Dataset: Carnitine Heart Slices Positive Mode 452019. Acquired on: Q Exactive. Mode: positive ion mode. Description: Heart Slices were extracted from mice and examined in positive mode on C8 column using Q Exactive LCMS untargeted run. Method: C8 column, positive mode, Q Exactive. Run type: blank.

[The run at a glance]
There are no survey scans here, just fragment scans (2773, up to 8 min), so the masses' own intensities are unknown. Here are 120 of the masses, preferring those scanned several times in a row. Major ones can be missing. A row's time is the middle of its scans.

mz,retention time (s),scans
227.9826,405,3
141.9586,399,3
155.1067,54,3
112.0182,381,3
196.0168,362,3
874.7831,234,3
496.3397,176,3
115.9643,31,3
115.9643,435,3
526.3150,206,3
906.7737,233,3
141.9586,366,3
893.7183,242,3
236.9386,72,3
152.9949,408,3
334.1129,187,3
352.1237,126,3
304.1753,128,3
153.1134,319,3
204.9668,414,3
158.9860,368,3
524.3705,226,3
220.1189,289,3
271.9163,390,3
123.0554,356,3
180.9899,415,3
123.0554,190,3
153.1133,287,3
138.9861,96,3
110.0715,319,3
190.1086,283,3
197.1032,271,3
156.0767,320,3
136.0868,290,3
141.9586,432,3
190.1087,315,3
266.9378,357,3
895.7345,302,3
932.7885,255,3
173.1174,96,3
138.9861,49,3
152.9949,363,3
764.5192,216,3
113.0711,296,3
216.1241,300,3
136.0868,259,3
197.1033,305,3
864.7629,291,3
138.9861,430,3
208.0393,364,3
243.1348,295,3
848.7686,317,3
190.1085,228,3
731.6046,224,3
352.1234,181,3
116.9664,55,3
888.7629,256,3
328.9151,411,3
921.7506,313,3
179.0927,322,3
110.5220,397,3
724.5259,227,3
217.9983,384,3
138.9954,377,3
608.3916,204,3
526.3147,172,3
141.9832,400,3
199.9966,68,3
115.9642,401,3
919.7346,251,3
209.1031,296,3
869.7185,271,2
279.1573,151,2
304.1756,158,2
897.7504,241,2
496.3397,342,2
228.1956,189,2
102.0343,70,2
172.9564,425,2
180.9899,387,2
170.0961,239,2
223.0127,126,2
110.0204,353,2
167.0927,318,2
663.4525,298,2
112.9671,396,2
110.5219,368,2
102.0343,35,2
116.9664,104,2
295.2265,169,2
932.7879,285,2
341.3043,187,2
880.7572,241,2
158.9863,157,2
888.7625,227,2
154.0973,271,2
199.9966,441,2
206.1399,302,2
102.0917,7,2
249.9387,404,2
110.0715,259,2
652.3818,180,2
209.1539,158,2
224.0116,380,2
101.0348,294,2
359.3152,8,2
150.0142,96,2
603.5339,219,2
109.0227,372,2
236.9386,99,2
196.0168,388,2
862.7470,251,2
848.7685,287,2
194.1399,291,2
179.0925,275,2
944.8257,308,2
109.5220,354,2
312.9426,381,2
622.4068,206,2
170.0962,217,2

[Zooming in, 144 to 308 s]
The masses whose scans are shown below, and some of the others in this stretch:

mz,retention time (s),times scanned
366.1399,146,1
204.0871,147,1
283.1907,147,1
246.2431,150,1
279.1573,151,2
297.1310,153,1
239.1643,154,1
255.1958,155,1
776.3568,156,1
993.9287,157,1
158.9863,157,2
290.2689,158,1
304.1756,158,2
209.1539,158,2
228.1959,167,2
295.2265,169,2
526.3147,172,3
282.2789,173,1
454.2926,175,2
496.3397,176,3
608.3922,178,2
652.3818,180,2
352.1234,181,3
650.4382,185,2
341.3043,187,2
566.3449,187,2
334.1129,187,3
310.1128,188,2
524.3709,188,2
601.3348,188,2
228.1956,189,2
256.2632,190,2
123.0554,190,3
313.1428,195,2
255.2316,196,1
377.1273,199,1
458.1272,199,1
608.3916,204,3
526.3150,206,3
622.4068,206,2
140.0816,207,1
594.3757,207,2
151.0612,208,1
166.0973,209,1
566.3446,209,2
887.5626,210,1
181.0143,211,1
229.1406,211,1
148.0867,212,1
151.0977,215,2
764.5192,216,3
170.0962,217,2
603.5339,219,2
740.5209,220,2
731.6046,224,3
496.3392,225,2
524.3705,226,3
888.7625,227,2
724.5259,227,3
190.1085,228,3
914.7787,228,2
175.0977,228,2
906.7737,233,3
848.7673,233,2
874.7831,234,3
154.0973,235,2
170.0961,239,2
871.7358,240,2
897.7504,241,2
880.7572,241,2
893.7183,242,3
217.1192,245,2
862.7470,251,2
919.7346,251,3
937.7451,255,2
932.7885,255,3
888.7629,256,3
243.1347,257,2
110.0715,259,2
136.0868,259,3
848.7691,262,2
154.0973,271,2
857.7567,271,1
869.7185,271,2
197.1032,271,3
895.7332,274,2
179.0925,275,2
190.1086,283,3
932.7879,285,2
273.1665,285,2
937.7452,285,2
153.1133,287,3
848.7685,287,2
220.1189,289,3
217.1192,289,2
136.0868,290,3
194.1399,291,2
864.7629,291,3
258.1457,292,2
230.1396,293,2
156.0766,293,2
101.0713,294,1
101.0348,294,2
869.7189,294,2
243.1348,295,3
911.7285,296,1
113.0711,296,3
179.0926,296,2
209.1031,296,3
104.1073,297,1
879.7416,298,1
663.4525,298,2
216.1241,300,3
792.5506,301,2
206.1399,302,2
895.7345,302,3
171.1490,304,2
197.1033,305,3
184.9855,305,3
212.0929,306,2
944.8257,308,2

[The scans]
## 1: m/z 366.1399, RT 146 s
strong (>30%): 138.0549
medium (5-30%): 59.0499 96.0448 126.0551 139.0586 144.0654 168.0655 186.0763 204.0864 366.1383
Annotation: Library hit: Glycan Lacto-N-biose; C14H25NO11; [M+H-H2O]+; CC(=O)NC1C(O)OC(CO)C(O)C1OC1OC(CO)C(O)C(O)C1O. The isomer Gal.beta.1-4GlcNAc (CC(=O)NC1C(O)OC(CO)C(OC2OC(CO)C(O)C(O)C2O)C1O) fits about as well. Belongs to Organic oxygen compounds / Organooxygen compounds.
Fragment ions:
96.0448: C5H6NO+
126.0551: C6H8NO2+
138.0549: C7H8NO2+
144.0654: C6H10NO3+
168.0655: C8H10NO3+ (loss of C6H14O7)
186.0763: C8H12NO4+ (loss of C6H12O6)
204.0864: C8H14NO5+ (loss of C6H10O5)
366.1383: C14H24NO10+ (precursor)

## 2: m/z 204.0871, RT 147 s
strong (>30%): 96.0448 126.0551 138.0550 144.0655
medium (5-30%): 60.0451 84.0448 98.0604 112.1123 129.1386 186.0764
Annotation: The ion is C8H14NO5+. (p = 1.00).
Fragment ions:
60.0451: C2H6NO+ (loss of C6H8O4)
84.0448: C4H6NO+ (loss of C4H8O4)
96.0448: C5H6NO+ (loss of C3H8O4)
98.0604: C5H8NO+ (loss of C3H6O4)
126.0551: C6H8NO2+ (loss of C2H6O3)
138.0550: C7H8NO2+
144.0655: C6H10NO3+ (loss of C2H4O2)
186.0764: C8H12NO4+ (loss of H2O)

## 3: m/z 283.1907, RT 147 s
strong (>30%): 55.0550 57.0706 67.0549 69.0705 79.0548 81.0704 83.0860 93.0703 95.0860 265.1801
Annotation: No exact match. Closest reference: FA 20:3;O2 ([M+H]+ 339.2530), shifted by -56.0626 (-C4H8). Formula C16H26O4, [M+H]+. Suggests C4H8 fewer (shorter chain). Treat the relationship as a lead only.
Fragment ions:
55.0550: C4H7+
57.0706: C4H9+
67.0549: C5H7+
69.0705: C5H9+
79.0548: C6H7+
81.0704: C6H9+
83.0860: C6H11+
93.0703: C7H9+ (loss of C9H18O4)
95.0860: C7H11+ (loss of C9H16O4)

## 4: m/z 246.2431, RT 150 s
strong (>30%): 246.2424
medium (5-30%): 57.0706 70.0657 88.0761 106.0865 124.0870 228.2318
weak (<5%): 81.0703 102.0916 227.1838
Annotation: The ion is C14H32NO2+. (p = 0.99).
Fragment ions:
57.0706: C4H9+ (loss of C10H23NO2)
81.0703: C6H9+
228.2318: C14H30NO+ (loss of H2O)
246.2424: C14H32NO2+ (precursor)

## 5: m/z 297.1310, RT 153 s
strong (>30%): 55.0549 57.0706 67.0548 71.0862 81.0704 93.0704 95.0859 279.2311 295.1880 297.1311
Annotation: The ion is C13H22NaO6+. Another ion of the same compound would help confirm this. (p = 0.94).
Fragment ions:
55.0549: C4H7+
57.0706: C4H9+
67.0548: C5H7+
71.0862: C5H11+
81.0704: C6H9+
93.0704: C7H9+
95.0859: C7H11+
297.1311: C13H22NaO6+ (precursor)

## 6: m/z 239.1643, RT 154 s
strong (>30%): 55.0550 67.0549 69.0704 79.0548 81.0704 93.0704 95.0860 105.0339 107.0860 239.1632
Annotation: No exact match. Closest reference: FA 18:3;O ([M+H]+ 295.2268), shifted by -56.0626 (-C4H8). Ion C14H23O3+, neutral C14H22O3. The link is tentative.
Fragment ions:
55.0550: C4H7+ (loss of C10H16O3)
67.0549: C5H7+ (loss of C9H16O3)
69.0704: C5H9+ (loss of C9H14O3)
79.0548: C6H7+ (loss of C8H16O3)
81.0704: C6H9+ (loss of C8H14O3)
93.0704: C7H9+ (loss of C7H14O3)
95.0860: C7H11+ (loss of C7H12O3)
107.0860: C8H11+ (loss of C6H12O3)
239.1632: C14H23O3+ (precursor)

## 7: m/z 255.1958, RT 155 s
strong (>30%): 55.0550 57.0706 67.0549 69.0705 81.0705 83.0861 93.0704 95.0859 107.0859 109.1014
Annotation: The ion is C15H27O3+. (p = 1.00).
Fragment ions:
55.0550: C4H7+
57.0706: C4H9+ (loss of C11H18O3)
67.0549: C5H7+ (loss of C10H20O3)
69.0705: C5H9+ (loss of C10H18O3)
81.0705: C6H9+ (loss of C9H18O3)
83.0861: C6H11+ (loss of C9H16O3)
93.0704: C7H9+ (loss of C8H18O3)
95.0859: C7H11+ (loss of C8H16O3)
107.0859: C8H11+ (loss of C7H16O3)
109.1014: C8H13+ (loss of C7H14O3)

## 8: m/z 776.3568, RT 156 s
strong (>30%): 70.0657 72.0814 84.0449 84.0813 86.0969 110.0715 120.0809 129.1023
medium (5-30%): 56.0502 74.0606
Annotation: Low-mass fragments fit 120.0809 C8H10N+, 110.0715 C5H8N3+, 86.0969 C5H12N+, 84.0813 C5H10N+, 84.0449 C4H6NO+, 74.0606 C3H8NO+, 72.0814 C4H10N+, 70.0657 C4H8N+, 56.0502 C3H6N+. Commonly read as 120.0809 (phenylalanine immonium), 110.0715 (histidine immonium), 84.0813 (lysine or pipecolate immonium), though other structures fit. Formula: undetermined. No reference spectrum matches.

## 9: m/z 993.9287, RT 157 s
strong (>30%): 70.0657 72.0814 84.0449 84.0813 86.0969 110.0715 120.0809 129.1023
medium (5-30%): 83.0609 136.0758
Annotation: Low-mass fragments fit 120.0809 C8H10N+, 110.0715 C5H8N3+, 86.0969 C5H12N+, 84.0813 C5H10N+, 84.0449 C4H6NO+, 83.0609 C4H7N2+, 72.0814 C4H10N+, 70.0657 C4H8N+. Commonly read as 120.0809 (phenylalanine immonium), 110.0715 (histidine immonium), 84.0813 (lysine or pipecolate immonium), though other structures fit. Formula: undetermined. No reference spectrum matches.

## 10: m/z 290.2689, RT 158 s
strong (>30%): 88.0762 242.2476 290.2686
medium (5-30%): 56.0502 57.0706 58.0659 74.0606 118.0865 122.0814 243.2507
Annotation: The ion is C16H36NO3+. (p = 0.99). Class: Organonitrogen compounds.
Fragment ions:
56.0502: C3H6N+
57.0706: C4H9+
58.0659: C3H8N+
74.0606: C3H8NO+
88.0762: C4H10NO+
118.0865: C5H12NO2+ (loss of C11H24O)
122.0814: C4H12NO3+ (loss of C12H24)
242.2476: C15H32NO+ (loss of CH4O2)
290.2686: C16H36NO3+ (precursor)

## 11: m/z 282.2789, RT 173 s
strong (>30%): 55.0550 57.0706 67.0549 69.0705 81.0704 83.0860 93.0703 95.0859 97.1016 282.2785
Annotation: The ion is C18H36NO+. Possibly formed in the source. (p = 1.00).
Fragment ions:
55.0550: C4H7+
57.0706: C4H9+
67.0549: C5H7+
69.0705: C5H9+
81.0704: C6H9+
83.0860: C6H11+ (loss of C12H25NO)
93.0703: C7H9+
95.0859: C7H11+ (loss of C11H25NO)
97.1016: C7H13+ (loss of C11H23NO)
282.2785: C18H36NO+ (precursor)

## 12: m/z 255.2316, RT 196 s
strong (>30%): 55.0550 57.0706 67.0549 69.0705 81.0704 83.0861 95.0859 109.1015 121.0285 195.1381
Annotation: The ion is C16H31O2+. (p = 1.00).
Fragment ions:
55.0550: C4H7+
57.0706: C4H9+ (loss of C12H22O2)
67.0549: C5H7+ (loss of C11H24O2)
69.0705: C5H9+ (loss of C11H22O2)
81.0704: C6H9+ (loss of C10H22O2)
83.0861: C6H11+ (loss of C10H20O2)
95.0859: C7H11+ (loss of C9H20O2)
109.1015: C8H13+ (loss of C8H18O2)

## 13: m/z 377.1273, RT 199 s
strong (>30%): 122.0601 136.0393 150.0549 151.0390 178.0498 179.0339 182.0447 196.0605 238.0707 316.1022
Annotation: Ranked ion formulas (unconfirmed): C17H21N4O4S+, score 0.65. The first would be C17H20N4O4S as [M+H]+. Under C17H21N4O4S+: peaks explained: 196.0605 C9H10NO4+, 182.0447 C8H8NO4+, 179.0339 C9H7O4+, 178.0498 C9H8NO3+, 151.0390 C8H7O3+, 150.0549 C8H8NO2+, 136.0393 C7H6NO2+, 122.0601 C7H8NO+. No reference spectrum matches.

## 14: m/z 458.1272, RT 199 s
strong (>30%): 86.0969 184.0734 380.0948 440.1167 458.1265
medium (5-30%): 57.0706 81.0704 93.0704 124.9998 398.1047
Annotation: Low-mass fragments fit 93.0704 C7H9+, 86.0969 C5H12N+, 81.0704 C6H9+, 57.0706 C4H9+. Formula: undetermined. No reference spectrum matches.

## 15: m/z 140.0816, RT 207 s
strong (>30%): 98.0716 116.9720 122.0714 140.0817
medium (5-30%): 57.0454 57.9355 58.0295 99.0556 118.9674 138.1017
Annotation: Ion C6H10N3O+, likely [M+H]+ of C6H9N3O; structure open. (p = 0.84).
Fragment ions:
57.0454: C2H5N2+ (loss of C4H5NO)
58.0295: C2H4NO+ (loss of C4H6N2)
98.0716: C4H8N3+ (loss of C2H2O)
99.0556: C4H7N2O+ (loss of C2H3N)
122.0714: C6H8N3+ (loss of H2O)
140.0817: C6H10N3O+ (precursor)

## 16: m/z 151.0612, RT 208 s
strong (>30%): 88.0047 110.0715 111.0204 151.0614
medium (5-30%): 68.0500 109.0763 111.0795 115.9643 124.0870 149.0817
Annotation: Best ion formula, uncertain: C6H7N4O+. The call may need more than this one scan.

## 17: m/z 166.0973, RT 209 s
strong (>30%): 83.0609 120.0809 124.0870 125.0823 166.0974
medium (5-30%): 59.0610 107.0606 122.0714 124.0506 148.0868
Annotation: Ion C8H12N3O+, likely [M+H]+ of C8H11N3O; structure open. (p = 0.84).
Chance of each structure for C8H11N3O [M+H]+:
0.09 N-(2,5-dimethylpyrimidin-4-yl)acetamide, CC(=O)Nc1nc(C)ncc1C (in silico)
0.04 CC(=O)Nc1cnc(C)nc1C (in silico)
0.04 CC(=O)Nc1nc(C)cnc1C (in silico)
0.83 something else
Fragment ions:
59.0610: C2H7N2+ (loss of C6H5NO)
83.0609: C4H7N2+ (loss of C4H5NO)
107.0606: C6H7N2+ (loss of C2H5NO)
122.0714: C6H8N3+ (loss of C2H4O)
124.0506: C5H6N3O+ (loss of C3H6)
124.0870: C6H10N3+ (loss of C2H2O)
148.0868: C8H10N3+ (loss of H2O)
166.0974: C8H12N3O+ (precursor)

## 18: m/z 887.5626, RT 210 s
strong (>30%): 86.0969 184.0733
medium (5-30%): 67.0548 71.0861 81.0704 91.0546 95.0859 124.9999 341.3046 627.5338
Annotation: Low-mass fragments fit 95.0859 C7H11+, 91.0546 C7H7+, 86.0969 C5H12N+, 81.0704 C6H9+, 71.0861 C5H11+, 67.0548 C5H7+. Formula: undetermined. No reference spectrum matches.

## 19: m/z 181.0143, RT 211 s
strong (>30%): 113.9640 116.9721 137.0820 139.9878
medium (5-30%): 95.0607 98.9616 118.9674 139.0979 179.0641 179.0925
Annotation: Likely inorganic or metal-containing ion. This scan alone may not settle the call. (p = 0.78)

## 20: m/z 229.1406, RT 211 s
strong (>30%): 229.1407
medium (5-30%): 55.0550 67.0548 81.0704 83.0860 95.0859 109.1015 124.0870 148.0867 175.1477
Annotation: Ion C10H22NaO4+, likely [M+Na]+ of C10H22O4; structure open. Another ion of the same compound would help confirm this. (p = 0.75).
Fragment ions:
55.0550: C4H7+
67.0548: C5H7+
81.0704: C6H9+
83.0860: C6H11+
95.0859: C7H11+
109.1015: C8H13+
229.1407: C10H22NaO4+ (precursor)

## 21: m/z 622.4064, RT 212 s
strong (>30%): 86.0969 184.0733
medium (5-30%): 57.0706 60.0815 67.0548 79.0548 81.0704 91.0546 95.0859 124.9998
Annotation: Likely the lipid PC 23:1;O (C31H60NO9P, [M+H]+). (p = 0.80).
Fragment ions:
57.0706: C4H9+
60.0815: C3H10N+
67.0548: C5H7+
79.0548: C6H7+
81.0704: C6H9+
86.0969: C5H12N+
91.0546: C7H7+
95.0859: C7H11+
124.9998: C2H6O4P+
184.0733: C5H15NO4P+

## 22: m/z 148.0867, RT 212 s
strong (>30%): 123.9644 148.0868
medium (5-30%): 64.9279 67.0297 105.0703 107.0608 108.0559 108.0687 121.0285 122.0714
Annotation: Best ion formula, uncertain: C8H10N3+. (p = 0.78).
Fragment ions:
67.0297: C3H3N2+ (loss of C5H7N)
107.0608: C6H7N2+ (loss of C2H3N)
108.0559: C5H6N3+ (loss of C3H4)
108.0687: C6H8N2+•
122.0714: C6H8N3+ (loss of C2H2)
148.0868: C8H10N3+ (precursor)

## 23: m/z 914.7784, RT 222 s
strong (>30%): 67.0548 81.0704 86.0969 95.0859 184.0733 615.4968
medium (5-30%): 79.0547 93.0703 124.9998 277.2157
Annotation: Low-mass fragments fit 95.0859 C7H11+, 93.0703 C7H9+, 86.0969 C5H12N+, 81.0704 C6H9+, 79.0547 C6H7+, 67.0548 C5H7+. Formula: undetermined. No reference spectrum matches.

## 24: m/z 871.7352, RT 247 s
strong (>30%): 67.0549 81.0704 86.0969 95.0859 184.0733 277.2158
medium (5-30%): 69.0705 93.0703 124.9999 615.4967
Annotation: Low-mass fragments fit 95.0859 C7H11+, 93.0703 C7H9+, 86.0969 C5H12N+, 81.0704 C6H9+, 69.0705 C5H9+, 67.0549 C5H7+. Formula: undetermined. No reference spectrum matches.

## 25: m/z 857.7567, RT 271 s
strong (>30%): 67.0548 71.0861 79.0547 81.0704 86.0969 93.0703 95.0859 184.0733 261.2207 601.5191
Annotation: Low-mass fragments fit 95.0859 C7H11+, 93.0703 C7H9+, 86.0969 C5H12N+, 81.0704 C6H9+, 79.0547 C6H7+, 71.0861 C5H11+, 67.0548 C5H7+. Formula: undetermined. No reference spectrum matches.

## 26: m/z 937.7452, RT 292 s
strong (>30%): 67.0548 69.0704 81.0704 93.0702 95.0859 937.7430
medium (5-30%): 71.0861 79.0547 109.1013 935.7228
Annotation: Low-mass fragments fit 109.1013 C8H13+, 95.0859 C7H11+, 93.0702 C7H9+, 81.0704 C6H9+, 79.0547 C6H7+, 71.0861 C5H11+, 69.0704 C5H9+, 67.0548 C5H7+. Formula: undetermined. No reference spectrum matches.

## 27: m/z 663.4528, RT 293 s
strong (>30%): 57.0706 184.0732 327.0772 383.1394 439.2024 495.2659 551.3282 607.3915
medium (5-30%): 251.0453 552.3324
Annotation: Losses from the precursor: C4H8 to 607.3915. Low-mass fragments fit 57.0706 C4H9+. Formula: undetermined. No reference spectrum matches.

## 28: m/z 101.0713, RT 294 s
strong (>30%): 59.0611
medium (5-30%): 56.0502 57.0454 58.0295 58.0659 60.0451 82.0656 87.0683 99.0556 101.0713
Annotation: Ion C4H9N2O+, likely [M+H]+ of C4H8N2O; structure open. (p = 0.82).
Fragment ions:
56.0502: C3H6N+ (loss of CH3NO)
57.0454: C2H5N2+ (loss of C2H4O)
58.0295: C2H4NO+ (loss of C2H5N)
58.0659: C3H8N+ (loss of HNCO)
59.0611: C2H7N2+ (loss of C2H2O)
60.0451: C2H6NO+ (loss of C2H3N)
101.0713: C4H9N2O+ (precursor)

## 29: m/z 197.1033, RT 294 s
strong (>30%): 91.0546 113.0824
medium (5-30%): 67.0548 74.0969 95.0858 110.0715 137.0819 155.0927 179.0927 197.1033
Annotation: The ion is C8H13N4O2+. This scan alone may not settle the call. (p = 0.97).
Fragment ions:
67.0548: C5H7+ (loss of C3H6N4O2)
110.0715: C5H8N3+ (loss of C3H5NO2)
113.0824: C4H9N4+ (loss of C4H4O2)
137.0819: C6H9N4+ (loss of C2H4O2)
155.0927: C6H11N4O+ (loss of C2H2O)
179.0927: C8H11N4O+ (loss of H2O)
197.1033: C8H13N4O2+ (precursor)

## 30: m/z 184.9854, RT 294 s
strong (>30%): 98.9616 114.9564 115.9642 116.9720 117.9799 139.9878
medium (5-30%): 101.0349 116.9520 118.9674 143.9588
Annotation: Likely inorganic or metal-containing ion. (p = 0.80)

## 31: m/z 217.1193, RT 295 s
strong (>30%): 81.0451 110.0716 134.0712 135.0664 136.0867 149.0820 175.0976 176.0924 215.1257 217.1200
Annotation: Best ion formula, uncertain: C10H13N6+. (p = 0.53).
Fragment ions:
81.0451: C4H5N2+ (loss of C6H8N4)
110.0716: C5H8N3+ (loss of C5H5N3)
134.0712: C7H8N3+ (loss of C3H5N3)
135.0664: C6H7N4+ (loss of C4H6N2)
136.0867: C7H10N3+ (loss of C3H3N3)
149.0820: C7H9N4+ (loss of C3H4N2)
175.0976: C9H11N4+ (loss of CH2N2)
217.1200: C10H13N6+ (precursor)

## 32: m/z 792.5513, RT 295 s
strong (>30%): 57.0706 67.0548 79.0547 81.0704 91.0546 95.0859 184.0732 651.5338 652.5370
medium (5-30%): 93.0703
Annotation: Best ion formula, uncertain: C45H79NO8P+. (p = 0.85). Class: Glycerophospholipids.
Fragment ions:
57.0706: C4H9+
67.0548: C5H7+
79.0547: C6H7+
81.0704: C6H9+
91.0546: C7H7+
93.0703: C7H9+
95.0859: C7H11+
184.0732: C5H15NO4P+

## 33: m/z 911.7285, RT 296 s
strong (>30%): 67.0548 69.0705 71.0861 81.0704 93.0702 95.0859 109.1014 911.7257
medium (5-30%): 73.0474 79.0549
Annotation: Low-mass fragments fit 109.1014 C8H13+, 95.0859 C7H11+, 93.0702 C7H9+, 81.0704 C6H9+, 79.0549 C6H7+, 71.0861 C5H11+, 69.0705 C5H9+, 67.0548 C5H7+. Formula: undetermined. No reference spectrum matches.

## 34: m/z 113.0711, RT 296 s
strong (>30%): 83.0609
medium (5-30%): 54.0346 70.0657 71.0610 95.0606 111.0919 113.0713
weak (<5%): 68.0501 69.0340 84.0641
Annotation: Ion C5H9N2O+, likely [M+H]+ of C5H8N2O; structure open. (p = 0.86).
Fragment ions:
54.0346: C3H4N+ (loss of C2H5NO)
68.0501: C4H6N+ (loss of CH3NO)
69.0340: C4H5O+ (loss of CH4N2)
70.0657: C4H8N+ (loss of HNCO)
71.0610: C3H7N2+ (loss of C2H2O)
83.0609: C4H7N2+ (loss of CH2O)
95.0606: C5H7N2+ (loss of H2O)
113.0713: C5H9N2O+ (precursor)

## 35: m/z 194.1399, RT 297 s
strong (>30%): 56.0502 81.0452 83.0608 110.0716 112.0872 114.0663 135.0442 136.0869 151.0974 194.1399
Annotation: Best ion formula, uncertain: C9H16N5+. (p = 0.57).
Fragment ions:
56.0502: C3H6N+ (loss of C6H10N4)
81.0452: C4H5N2+ (loss of C5H11N3)
83.0608: C4H7N2+ (loss of C5H9N3)
110.0716: C5H8N3+ (loss of C4H8N2)
112.0872: C5H10N3+ (loss of C4H6N2)
136.0869: C7H10N3+ (loss of C2H6N2)
151.0974: C7H11N4+ (loss of C2H5N)
194.1399: C9H16N5+ (precursor)

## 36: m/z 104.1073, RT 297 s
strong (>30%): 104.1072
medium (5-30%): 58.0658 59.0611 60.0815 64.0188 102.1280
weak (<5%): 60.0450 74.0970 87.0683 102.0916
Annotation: Best ion formula, uncertain: C5H14NO+. (p = 0.76).
Fragment ions:
58.0658: C3H8N+ (loss of C2H6O)
60.0450: C2H6NO+ (loss of C3H8)
60.0815: C3H10N+ (loss of C2H4O)
74.0970: C4H12N+ (loss of CH2O)
104.1072: C5H14NO+ (precursor)

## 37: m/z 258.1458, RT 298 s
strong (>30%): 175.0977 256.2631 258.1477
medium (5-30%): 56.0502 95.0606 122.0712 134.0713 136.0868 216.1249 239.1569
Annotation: Best ion formula, uncertain: C12H16N7+. Another ion of the same compound would help confirm this. (p = 0.69).
Fragment ions:
56.0502: C3H6N+
95.0606: C5H7N2+ (loss of C7H9N5)
122.0712: C6H8N3+ (loss of C6H8N4)
134.0713: C7H8N3+ (loss of C5H8N4)
136.0868: C7H10N3+ (loss of C5H6N4)
175.0977: C9H11N4+ (loss of C3H5N3)
216.1249: C11H14N5+ (loss of CH2N2)
258.1477: C12H16N7+ (precursor)

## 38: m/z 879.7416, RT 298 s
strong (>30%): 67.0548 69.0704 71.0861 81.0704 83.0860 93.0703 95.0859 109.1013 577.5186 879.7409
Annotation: Ion C55H100NaO6+, likely [M+Na]+ of C55H100O6; structure open. (p = 0.72).
Fragment ions:
67.0548: C5H7+
69.0704: C5H9+
71.0861: C5H11+
81.0704: C6H9+
83.0860: C6H11+
93.0703: C7H9+
95.0859: C7H11+
109.1013: C8H13+
879.7409: C55H100NaO6+ (precursor)

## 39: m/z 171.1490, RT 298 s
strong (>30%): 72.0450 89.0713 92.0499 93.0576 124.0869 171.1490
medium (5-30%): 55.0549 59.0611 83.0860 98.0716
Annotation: Ion C9H19N2O+, likely [M+H]+ of C9H18N2O; structure open. (p = 0.85).
Chance of each structure for C9H18N2O [M+H]+:
0.34 3-Cyclohexyl-1,1-dimethylurea, CN(C)C(=O)NC1CCCCC1
0.66 something else
Fragment ions:
55.0549: C4H7+ (loss of C5H12N2O)
59.0611: C2H7N2+ (loss of C7H12O)
72.0450: C3H6NO+ (loss of C6H13N)
83.0860: C6H11+ (loss of C3H8N2O)
89.0713: C3H9N2O+ (loss of C6H10)
92.0499: C6H6N+
93.0576: C6H7N+•
171.1490: C9H19N2O+ (precursor)

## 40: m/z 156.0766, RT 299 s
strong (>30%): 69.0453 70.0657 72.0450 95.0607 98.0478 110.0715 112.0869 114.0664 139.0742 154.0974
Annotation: Ion C6H10N3O2+, likely [M+H]+ of C6H9N3O2; structure open. (p = 0.75).
Fragment ions:
69.0453: C3H5N2+ (loss of C3H5NO2)
70.0657: C4H8N+ (loss of C2H2N2O2)
72.0450: C3H6NO+ (loss of C3H4N2O)
95.0607: C5H7N2+ (loss of CH3NO2)
110.0715: C5H8N3+ (loss of CH2O2)
112.0869: C5H10N3+ (loss of CO2)
114.0664: C4H8N3O+ (loss of C2H2O)
139.0742: C6H9N3O+•

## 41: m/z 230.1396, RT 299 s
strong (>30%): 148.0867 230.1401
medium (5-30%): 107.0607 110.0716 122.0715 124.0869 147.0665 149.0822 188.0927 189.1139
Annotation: Best ion formula, uncertain: C12H16N5+. Another ion of the same compound would help confirm this. (p = 0.86).
Fragment ions:
107.0607: C6H7N2+ (loss of C6H9N3)
110.0716: C5H8N3+ (loss of C7H8N2)
122.0715: C6H8N3+ (loss of C6H8N2)
124.0869: C6H10N3+ (loss of C6H6N2)
147.0665: C7H7N4+ (loss of C5H9N)
148.0867: C8H10N3+ (loss of C4H6N2)
149.0822: C7H9N4+ (loss of C5H7N)
188.0927: C9H10N5+ (loss of C3H6)
189.1139: C10H13N4+ (loss of C2H3N)
230.1401: C12H16N5+ (precursor)

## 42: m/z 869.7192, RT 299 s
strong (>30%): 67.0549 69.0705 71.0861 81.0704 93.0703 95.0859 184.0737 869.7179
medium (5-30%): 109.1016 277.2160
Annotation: Low-mass fragments fit 109.1016 C8H13+, 95.0859 C7H11+, 93.0703 C7H9+, 81.0704 C6H9+, 71.0861 C5H11+, 69.0705 C5H9+, 67.0549 C5H7+. Formula: undetermined. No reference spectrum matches.

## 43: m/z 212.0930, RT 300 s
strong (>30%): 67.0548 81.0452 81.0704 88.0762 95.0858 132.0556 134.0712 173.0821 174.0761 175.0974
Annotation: Low-mass fragments fit 134.0712 C7H8N3+, 132.0556 C7H6N3+, 95.0858 C7H11+, 88.0762 C4H10NO+, 81.0704 C6H9+, 81.0452 C4H5N2+, 67.0548 C5H7+. Formula: undetermined. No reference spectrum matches.

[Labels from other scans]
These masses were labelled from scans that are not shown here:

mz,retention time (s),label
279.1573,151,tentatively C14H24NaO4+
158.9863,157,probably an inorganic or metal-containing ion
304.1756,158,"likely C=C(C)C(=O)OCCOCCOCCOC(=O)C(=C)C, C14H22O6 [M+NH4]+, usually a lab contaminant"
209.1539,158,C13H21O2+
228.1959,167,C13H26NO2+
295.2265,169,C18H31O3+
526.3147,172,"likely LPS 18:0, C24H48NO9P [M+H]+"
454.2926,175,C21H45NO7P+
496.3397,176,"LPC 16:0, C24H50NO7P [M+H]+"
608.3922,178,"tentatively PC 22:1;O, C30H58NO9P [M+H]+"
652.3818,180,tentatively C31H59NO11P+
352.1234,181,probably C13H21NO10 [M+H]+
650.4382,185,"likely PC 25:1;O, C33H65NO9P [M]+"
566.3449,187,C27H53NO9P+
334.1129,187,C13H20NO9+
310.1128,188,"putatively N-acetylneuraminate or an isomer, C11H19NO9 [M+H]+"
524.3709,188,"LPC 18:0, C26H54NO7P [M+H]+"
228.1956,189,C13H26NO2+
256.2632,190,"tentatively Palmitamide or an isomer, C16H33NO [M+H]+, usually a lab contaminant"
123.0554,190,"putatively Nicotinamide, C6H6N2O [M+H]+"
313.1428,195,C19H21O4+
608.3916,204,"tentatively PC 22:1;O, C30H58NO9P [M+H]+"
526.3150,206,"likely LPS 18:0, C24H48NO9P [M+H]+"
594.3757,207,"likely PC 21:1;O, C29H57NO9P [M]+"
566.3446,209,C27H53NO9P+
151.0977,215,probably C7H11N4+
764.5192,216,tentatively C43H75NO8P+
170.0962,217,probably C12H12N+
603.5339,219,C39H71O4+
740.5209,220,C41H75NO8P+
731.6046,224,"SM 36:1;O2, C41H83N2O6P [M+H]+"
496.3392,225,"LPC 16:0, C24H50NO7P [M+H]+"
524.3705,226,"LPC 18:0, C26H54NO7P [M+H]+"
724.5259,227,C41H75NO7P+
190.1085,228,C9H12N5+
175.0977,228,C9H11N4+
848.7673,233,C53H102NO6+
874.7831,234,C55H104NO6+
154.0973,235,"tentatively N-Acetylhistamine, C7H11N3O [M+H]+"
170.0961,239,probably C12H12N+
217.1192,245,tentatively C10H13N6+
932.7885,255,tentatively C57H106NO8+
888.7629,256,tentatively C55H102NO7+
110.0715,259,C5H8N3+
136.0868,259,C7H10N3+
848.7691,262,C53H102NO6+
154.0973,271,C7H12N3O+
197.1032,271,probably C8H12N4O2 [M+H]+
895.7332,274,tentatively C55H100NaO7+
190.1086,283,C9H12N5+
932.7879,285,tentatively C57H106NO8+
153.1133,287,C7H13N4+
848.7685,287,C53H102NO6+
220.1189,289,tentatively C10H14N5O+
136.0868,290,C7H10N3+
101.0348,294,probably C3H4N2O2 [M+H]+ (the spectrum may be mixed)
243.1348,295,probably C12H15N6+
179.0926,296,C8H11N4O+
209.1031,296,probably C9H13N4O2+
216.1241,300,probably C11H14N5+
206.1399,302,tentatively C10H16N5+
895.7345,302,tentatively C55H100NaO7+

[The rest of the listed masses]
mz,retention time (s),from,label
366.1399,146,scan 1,"putatively Glycan Lacto-N-biose or an isomer, C14H25NO11 [M+H-H2O]+"
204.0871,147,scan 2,C8H14NO5+
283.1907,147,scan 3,probably C16H26O4 [M+H]+
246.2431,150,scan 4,C14H32NO2+
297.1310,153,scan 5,probably C13H22NaO6+
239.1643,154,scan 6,probably C14H22O3 [M+H]+
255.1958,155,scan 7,C15H27O3+
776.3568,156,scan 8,unlabelled
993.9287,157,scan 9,unlabelled
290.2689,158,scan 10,C16H36NO3+
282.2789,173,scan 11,C18H36NO+
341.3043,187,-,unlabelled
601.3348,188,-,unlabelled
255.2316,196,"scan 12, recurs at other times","C16H31O2+ (perhaps background, or a peak's tail)"
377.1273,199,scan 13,unlabelled
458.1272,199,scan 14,unlabelled
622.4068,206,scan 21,"likely PC 23:1;O, C31H60NO9P [M+H]+"
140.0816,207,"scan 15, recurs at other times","probably C6H9N3O [M+H]+ (perhaps background, or a peak's tail)"
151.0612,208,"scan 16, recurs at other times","tentatively C6H7N4O+ (perhaps background, or a peak's tail)"
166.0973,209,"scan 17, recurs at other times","probably C8H11N3O [M+H]+ (perhaps background, or a peak's tail)"
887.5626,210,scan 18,unlabelled
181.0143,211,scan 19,probably an inorganic or metal-containing ion
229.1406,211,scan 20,probably C10H22O4 [M+Na]+
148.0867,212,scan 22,tentatively C8H10N3+
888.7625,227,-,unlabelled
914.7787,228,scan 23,unlabelled
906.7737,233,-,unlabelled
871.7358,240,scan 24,unlabelled
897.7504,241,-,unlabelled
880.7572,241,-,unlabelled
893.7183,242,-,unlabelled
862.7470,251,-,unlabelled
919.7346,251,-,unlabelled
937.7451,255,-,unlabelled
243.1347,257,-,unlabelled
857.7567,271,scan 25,unlabelled
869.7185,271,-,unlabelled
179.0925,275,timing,probably [M+H-H2O]+ of the molecule that gives 197.1032 (C8H12N4O2)
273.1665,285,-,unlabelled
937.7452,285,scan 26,unlabelled
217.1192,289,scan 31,tentatively C10H13N6+
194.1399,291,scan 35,tentatively C9H16N5+
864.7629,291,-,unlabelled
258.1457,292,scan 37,tentatively C12H16N7+
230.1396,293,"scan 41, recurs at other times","tentatively C12H16N5+ (perhaps background, or a peak's tail)"
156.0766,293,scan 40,probably C6H9N3O2 [M+H]+
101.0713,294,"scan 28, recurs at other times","probably C4H8N2O [M+H]+ (perhaps background, or a peak's tail)"
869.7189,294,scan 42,unlabelled
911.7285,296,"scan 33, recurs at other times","unlabelled (perhaps background, or a peak's tail)"
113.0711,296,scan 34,probably C5H8N2O [M+H]+
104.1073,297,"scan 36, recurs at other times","tentatively C5H14NO+ (perhaps background, or a peak's tail)"
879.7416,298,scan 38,probably C55H100O6 [M+Na]+
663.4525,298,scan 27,unlabelled
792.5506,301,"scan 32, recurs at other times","tentatively C45H79NO8P+ (perhaps background, or a peak's tail)"
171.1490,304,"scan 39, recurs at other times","probably C9H18N2O [M+H]+ (perhaps background, or a peak's tail)"
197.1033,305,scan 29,probably C8H13N4O2+
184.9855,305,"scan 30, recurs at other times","probably an inorganic or metal-containing ion (perhaps background, or a peak's tail)"
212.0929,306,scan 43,unlabelled
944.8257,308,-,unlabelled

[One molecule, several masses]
- At 271 s, 2 masses probably come from one molecule, C8H12N4O2: 197.1032 [M+H]+ and 179.0925 [M+H-H2O]+.